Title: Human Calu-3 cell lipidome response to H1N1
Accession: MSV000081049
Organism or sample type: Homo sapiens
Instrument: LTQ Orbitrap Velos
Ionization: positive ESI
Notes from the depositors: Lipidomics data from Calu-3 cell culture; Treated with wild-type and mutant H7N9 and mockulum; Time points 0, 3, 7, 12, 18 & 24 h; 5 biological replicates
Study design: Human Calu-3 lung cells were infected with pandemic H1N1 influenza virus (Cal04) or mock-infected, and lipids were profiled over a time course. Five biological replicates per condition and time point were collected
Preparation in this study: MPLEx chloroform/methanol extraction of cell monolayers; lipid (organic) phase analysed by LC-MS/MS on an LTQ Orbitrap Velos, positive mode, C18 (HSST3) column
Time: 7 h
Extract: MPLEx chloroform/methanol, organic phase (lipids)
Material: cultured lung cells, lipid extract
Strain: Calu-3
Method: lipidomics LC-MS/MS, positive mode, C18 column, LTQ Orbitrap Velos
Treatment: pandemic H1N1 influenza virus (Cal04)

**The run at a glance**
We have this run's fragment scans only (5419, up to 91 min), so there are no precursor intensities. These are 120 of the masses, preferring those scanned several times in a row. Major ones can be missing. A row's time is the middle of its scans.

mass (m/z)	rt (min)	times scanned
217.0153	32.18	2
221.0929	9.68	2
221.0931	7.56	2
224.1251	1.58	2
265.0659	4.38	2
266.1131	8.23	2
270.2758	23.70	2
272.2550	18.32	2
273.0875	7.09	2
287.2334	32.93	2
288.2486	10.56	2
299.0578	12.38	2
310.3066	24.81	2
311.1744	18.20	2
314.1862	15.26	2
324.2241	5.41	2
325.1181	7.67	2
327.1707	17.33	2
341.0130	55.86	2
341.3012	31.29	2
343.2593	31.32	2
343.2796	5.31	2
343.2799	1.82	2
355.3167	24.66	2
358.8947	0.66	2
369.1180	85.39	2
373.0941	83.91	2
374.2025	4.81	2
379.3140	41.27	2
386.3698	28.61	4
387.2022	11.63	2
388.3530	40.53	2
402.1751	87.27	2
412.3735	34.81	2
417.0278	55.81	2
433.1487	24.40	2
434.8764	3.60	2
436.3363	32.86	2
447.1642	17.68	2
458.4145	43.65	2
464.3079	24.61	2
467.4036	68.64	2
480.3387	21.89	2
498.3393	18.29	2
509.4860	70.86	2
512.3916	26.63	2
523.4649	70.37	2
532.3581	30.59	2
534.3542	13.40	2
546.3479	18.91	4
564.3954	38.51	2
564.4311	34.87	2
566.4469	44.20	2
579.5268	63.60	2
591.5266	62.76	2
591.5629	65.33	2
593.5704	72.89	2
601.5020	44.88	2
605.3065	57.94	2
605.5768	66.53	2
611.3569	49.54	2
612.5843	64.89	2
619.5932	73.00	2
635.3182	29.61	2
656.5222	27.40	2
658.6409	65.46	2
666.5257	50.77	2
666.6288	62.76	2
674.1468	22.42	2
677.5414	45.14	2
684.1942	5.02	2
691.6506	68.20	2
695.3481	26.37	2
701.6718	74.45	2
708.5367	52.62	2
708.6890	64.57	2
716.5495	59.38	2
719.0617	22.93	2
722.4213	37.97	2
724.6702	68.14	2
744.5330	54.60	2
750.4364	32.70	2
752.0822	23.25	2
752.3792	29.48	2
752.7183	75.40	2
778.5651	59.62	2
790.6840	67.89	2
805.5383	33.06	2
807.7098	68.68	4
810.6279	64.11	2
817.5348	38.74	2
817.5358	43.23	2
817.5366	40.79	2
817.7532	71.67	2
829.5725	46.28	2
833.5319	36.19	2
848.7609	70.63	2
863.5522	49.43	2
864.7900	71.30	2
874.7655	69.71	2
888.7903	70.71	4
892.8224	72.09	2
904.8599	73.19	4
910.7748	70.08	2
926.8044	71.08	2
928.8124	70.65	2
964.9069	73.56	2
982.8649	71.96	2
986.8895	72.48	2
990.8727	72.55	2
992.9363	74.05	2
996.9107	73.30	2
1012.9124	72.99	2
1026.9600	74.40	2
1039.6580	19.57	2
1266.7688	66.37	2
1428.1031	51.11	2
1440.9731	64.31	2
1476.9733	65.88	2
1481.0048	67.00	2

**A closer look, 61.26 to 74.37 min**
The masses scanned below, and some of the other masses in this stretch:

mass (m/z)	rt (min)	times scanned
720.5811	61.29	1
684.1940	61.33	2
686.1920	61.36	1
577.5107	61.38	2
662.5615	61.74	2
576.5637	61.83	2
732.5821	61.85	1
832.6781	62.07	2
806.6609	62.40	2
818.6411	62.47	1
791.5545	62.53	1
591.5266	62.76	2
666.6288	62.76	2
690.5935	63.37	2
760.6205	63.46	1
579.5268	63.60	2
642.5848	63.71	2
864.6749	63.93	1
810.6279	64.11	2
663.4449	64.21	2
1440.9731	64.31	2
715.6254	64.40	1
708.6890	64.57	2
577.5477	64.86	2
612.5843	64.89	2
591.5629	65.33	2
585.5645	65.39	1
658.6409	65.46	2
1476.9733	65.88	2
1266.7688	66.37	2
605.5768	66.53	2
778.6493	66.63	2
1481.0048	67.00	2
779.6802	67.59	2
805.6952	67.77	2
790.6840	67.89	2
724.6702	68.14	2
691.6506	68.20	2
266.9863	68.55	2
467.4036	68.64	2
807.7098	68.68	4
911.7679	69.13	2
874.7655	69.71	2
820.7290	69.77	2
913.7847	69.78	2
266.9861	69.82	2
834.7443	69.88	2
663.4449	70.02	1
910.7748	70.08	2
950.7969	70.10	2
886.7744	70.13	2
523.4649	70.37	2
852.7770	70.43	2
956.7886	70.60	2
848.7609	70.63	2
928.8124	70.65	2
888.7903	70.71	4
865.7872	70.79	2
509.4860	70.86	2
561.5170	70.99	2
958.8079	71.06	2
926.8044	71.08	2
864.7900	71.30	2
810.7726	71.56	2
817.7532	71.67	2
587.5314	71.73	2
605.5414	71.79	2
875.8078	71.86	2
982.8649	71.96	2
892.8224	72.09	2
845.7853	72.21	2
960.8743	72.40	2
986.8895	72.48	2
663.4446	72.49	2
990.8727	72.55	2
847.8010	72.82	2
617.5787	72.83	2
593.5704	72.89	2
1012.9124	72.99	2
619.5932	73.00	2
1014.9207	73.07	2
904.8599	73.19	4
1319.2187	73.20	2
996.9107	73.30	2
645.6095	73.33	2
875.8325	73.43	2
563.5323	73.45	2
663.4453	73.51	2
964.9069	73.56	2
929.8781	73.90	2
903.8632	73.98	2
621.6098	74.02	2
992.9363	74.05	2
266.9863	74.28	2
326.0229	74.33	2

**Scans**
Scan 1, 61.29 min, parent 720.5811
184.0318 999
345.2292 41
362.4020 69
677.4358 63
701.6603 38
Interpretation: Best ion formula, uncertain: C40H81NO7P+. What was isolated is the M+2 isotope of that ion. (p = 0.62)

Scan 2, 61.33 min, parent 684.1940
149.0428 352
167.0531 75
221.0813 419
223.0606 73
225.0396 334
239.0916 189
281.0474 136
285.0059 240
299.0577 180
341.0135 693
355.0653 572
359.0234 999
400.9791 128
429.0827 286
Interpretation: Reads as siloxane background ion. (p = 0.95)

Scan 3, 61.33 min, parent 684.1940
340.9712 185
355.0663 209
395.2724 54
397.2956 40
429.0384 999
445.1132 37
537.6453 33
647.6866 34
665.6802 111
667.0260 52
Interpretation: Reads as siloxane background ion. This scan alone may not settle the call. (p = 0.93)

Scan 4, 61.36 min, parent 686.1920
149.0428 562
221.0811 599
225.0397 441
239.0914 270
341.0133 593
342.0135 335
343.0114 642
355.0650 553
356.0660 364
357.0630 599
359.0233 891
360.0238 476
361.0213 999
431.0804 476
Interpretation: Reads as siloxane background ion. (p = 0.95)

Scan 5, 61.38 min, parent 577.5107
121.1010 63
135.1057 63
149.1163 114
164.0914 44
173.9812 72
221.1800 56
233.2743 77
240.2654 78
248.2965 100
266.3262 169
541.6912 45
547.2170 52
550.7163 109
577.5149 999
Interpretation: By mass alone: 149.1163 C7H17O3+, 121.1010 C9H13+. No formula scored well. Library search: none.

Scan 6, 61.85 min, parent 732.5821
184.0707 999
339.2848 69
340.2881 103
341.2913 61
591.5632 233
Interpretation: Best ion formula, uncertain: C41H81NO7P+. What was isolated is the M+2 isotope of that ion.

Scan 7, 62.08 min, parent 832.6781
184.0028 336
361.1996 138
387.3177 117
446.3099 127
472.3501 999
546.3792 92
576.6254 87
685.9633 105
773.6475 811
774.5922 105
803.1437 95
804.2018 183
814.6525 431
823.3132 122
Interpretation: Best ion formula, uncertain: C47H95NO8P+. This scan alone may not settle the call.

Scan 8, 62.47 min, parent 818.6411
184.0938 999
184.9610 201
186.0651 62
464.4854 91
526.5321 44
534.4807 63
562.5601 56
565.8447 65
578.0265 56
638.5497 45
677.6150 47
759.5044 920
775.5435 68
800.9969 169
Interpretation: Best ion formula, uncertain: C47H90NNaO6P+. This ion alone may not settle the call. (p = 0.58).
Peak assignments:
  184.0938 C7H15NNaO3+
  184.9610 C4H3NaO5P+

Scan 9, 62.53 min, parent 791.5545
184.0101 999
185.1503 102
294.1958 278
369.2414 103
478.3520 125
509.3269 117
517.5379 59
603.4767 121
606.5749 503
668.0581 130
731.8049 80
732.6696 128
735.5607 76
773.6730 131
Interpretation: Best ion formula, uncertain: C41H80N2O10P+. This scan alone may not settle the call.

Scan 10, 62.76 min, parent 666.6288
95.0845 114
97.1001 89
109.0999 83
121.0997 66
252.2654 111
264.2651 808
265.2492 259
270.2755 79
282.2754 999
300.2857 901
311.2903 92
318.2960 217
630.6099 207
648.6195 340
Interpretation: Losses from the precursor: H2O to 648.6195, 2 H2O to 630.6099. No formula scored well. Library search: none.

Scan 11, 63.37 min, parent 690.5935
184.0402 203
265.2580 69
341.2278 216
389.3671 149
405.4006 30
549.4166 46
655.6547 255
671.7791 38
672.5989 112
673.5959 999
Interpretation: Reads as inorganic or metal-containing ion. This scan alone may not settle the call. (p = 0.78)

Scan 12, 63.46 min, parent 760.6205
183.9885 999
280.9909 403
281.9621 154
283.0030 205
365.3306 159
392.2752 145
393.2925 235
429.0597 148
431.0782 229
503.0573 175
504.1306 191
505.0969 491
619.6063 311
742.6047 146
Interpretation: Best ion formula, uncertain: C43H87NO7P+.

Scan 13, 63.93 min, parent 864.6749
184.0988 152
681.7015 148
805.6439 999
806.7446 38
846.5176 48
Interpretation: Best ion formula, uncertain: C51H93NO7P+. What was isolated is the M+2 isotope of that ion. (p = 0.56)

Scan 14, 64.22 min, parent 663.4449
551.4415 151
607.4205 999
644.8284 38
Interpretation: Formula candidates: C36H64NaO9+, score 0.49. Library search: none.

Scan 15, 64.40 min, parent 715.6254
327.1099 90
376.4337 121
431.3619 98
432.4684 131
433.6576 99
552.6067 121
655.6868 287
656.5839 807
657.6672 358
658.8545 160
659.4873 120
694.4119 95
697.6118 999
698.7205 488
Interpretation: Best ion formula, uncertain: C46H83O5+.

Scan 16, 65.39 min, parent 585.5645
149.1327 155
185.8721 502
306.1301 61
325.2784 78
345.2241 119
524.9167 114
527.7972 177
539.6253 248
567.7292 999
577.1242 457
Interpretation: Reads as inorganic or metal-containing ion. (p = 0.65)

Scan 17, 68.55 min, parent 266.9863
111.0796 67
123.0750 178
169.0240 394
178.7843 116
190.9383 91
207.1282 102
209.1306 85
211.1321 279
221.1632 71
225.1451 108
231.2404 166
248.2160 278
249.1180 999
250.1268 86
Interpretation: Reads as inorganic or metal-containing ion. This scan alone may not settle the call. (p = 0.78)

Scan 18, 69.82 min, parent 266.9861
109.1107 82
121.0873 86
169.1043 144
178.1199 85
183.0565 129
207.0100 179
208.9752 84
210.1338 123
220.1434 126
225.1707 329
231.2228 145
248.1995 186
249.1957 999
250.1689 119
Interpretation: Reads as inorganic or metal-containing ion. This scan alone may not settle the call. (p = 0.78)

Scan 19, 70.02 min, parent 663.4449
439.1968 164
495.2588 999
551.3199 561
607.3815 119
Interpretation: Losses from the precursor: C4H8 to 607.3815. Formula candidates: C38H63O9+, score 0.29. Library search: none.

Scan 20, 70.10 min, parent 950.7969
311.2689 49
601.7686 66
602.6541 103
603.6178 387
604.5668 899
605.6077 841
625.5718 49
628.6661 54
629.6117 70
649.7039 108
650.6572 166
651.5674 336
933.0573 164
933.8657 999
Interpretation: Best ion formula, uncertain: C57H109NO7P+. This scan alone may not settle the call. (p = 0.72).
Peak assignments:
  604.5668 C39H74NO3+
  651.5674 C37H80O6P+

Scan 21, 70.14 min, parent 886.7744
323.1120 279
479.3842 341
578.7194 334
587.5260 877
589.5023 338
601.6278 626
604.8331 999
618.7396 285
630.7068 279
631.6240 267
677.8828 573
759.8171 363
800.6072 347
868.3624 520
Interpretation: Best ion formula, uncertain: C56H102NO6+. What was isolated is the M+2 isotope of that ion.

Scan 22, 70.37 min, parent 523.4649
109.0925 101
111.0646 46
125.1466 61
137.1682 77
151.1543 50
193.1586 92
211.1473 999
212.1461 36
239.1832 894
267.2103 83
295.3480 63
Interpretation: Formula candidates: C32H63N2OS+, score 0.23. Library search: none.

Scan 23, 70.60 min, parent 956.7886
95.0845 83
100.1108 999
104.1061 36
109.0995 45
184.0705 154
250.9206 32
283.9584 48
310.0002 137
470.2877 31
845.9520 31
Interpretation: Best ion formula, uncertain: C57H107NNaO8+. This ion alone may not settle the call.

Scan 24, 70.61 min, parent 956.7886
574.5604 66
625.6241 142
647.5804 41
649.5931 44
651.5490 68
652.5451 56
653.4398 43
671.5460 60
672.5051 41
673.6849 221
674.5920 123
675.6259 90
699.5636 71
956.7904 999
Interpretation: Best ion formula, uncertain: C57H107NNaO8+. This ion alone may not settle the call. (p = 0.55).
Peak assignments:
  625.6241 C42H82NaO+
  647.5804 C38H79O7+
  652.5451 C37H75NNaO6+
  674.5920 C39H80NO7+
  956.7904 C57H107NNaO8+ (precursor)

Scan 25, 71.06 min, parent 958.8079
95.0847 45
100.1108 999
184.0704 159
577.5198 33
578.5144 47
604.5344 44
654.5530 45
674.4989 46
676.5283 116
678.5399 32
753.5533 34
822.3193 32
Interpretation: Best ion formula, uncertain: C57H109NNaO8+. This ion alone may not settle the call.

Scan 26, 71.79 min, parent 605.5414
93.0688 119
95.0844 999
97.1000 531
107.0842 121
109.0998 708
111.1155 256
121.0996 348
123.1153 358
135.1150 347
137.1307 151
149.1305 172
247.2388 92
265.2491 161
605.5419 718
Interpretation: Best ion formula, uncertain: C39H71O4+. What was isolated is the M+2 isotope of that ion.

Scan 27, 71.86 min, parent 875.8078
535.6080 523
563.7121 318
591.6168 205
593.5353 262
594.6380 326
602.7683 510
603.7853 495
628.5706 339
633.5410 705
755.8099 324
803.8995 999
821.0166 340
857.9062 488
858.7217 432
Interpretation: Best ion formula, uncertain: C56H107O6+. This ion alone may not settle the call.

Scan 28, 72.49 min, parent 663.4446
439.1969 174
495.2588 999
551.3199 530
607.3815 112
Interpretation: Losses from the precursor: C4H8 to 607.3815. Formula candidates: C38H63O9+, score 0.21. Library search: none.

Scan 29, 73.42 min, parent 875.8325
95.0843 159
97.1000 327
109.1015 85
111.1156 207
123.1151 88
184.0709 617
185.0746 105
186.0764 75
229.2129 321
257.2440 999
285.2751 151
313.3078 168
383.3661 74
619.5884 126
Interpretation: By mass alone: 109.1015 C8H13+. No formula scored well. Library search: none.

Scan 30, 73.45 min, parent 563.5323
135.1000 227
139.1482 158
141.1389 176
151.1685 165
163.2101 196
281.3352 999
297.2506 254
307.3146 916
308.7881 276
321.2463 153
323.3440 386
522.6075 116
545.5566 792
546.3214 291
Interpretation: By mass alone: 141.1389 C8H17N2+, 139.1482 C10H19+. No formula scored well. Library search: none.

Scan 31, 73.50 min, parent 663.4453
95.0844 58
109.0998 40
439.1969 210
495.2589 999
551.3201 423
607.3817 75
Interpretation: Formula candidates: C38H63O9+, score 0.48. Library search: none.

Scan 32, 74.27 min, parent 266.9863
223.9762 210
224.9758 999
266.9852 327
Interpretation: Reads as inorganic or metal-containing ion. (p = 0.80)

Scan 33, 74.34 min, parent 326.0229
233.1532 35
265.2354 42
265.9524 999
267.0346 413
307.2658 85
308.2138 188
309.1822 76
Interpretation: Reads as inorganic or metal-containing ion. This scan alone may not settle the call. (p = 0.78)

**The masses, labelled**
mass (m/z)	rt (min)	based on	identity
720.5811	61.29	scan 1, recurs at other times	perhaps an isotope peak of C40H81NO7P+ (perhaps background, or a peak's tail)
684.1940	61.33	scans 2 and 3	probably a siloxane background ion
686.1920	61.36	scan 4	probably a siloxane background ion
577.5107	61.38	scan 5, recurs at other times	unassigned (perhaps background, or a peak's tail)
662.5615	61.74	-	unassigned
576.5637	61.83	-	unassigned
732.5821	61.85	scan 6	perhaps an isotope peak of C41H81NO7P+
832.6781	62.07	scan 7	tentatively C47H95NO8P+
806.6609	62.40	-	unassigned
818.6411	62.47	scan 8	tentatively C47H90NNaO6P+
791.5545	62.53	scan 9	tentatively C41H80N2O10P+
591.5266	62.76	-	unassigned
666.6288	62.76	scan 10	unassigned
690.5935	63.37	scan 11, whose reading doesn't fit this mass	unassigned
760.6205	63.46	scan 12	tentatively C43H87NO7P+
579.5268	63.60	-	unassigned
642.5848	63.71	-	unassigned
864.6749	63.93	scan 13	perhaps an isotope peak of C51H93NO7P+
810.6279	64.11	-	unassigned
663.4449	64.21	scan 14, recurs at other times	unassigned (perhaps background, or a peak's tail)
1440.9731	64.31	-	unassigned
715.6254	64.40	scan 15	tentatively C46H83O5+
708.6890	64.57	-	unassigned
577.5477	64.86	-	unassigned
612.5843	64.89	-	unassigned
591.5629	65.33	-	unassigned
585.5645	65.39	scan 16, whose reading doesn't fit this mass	unassigned
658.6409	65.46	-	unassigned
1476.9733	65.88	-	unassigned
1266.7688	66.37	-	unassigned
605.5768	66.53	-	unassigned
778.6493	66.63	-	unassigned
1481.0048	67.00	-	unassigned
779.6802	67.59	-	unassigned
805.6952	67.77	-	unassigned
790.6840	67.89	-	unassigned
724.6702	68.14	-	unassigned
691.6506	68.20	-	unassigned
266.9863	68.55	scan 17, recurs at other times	probably an inorganic or metal-containing ion (perhaps background, or a peak's tail)
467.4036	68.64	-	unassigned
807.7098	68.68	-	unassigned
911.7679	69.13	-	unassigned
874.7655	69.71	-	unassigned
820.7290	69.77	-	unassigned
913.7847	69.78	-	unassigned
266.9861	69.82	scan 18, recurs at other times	probably an inorganic or metal-containing ion (perhaps background, or a peak's tail)
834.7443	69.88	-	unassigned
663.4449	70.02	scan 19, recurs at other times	unassigned (perhaps background, or a peak's tail)
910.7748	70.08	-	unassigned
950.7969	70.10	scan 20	tentatively C57H109NO7P+
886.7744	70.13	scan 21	perhaps an isotope peak of C56H102NO6+
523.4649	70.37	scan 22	unassigned
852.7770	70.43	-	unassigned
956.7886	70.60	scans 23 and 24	tentatively C57H107NNaO8+
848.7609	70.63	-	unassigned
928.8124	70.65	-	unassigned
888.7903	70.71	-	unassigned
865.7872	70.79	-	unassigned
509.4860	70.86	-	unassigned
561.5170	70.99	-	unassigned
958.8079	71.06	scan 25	tentatively C57H109NNaO8+
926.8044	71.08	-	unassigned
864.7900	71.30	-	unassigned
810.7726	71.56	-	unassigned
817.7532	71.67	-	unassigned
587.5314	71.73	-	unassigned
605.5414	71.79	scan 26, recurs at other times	perhaps an isotope peak of C39H71O4+ (perhaps background, or a peak's tail)
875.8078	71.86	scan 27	tentatively C56H107O6+
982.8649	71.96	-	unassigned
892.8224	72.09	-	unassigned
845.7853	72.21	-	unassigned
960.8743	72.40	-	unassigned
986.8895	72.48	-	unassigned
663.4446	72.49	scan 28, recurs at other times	unassigned (perhaps background, or a peak's tail)
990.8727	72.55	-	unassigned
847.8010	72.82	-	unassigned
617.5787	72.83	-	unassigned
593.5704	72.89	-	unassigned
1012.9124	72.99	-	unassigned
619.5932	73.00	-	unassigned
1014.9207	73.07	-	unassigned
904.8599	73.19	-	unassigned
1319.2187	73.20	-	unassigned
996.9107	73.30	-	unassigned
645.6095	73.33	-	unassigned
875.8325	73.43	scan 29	unassigned
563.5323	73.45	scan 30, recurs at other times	unassigned (perhaps background, or a peak's tail)
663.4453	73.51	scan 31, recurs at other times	unassigned (perhaps background, or a peak's tail)
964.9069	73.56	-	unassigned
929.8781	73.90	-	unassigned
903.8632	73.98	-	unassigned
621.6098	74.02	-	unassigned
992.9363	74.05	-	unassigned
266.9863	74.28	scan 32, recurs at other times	probably an inorganic or metal-containing ion (perhaps background, or a peak's tail)
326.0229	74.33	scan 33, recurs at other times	probably an inorganic or metal-containing ion (perhaps background, or a peak's tail)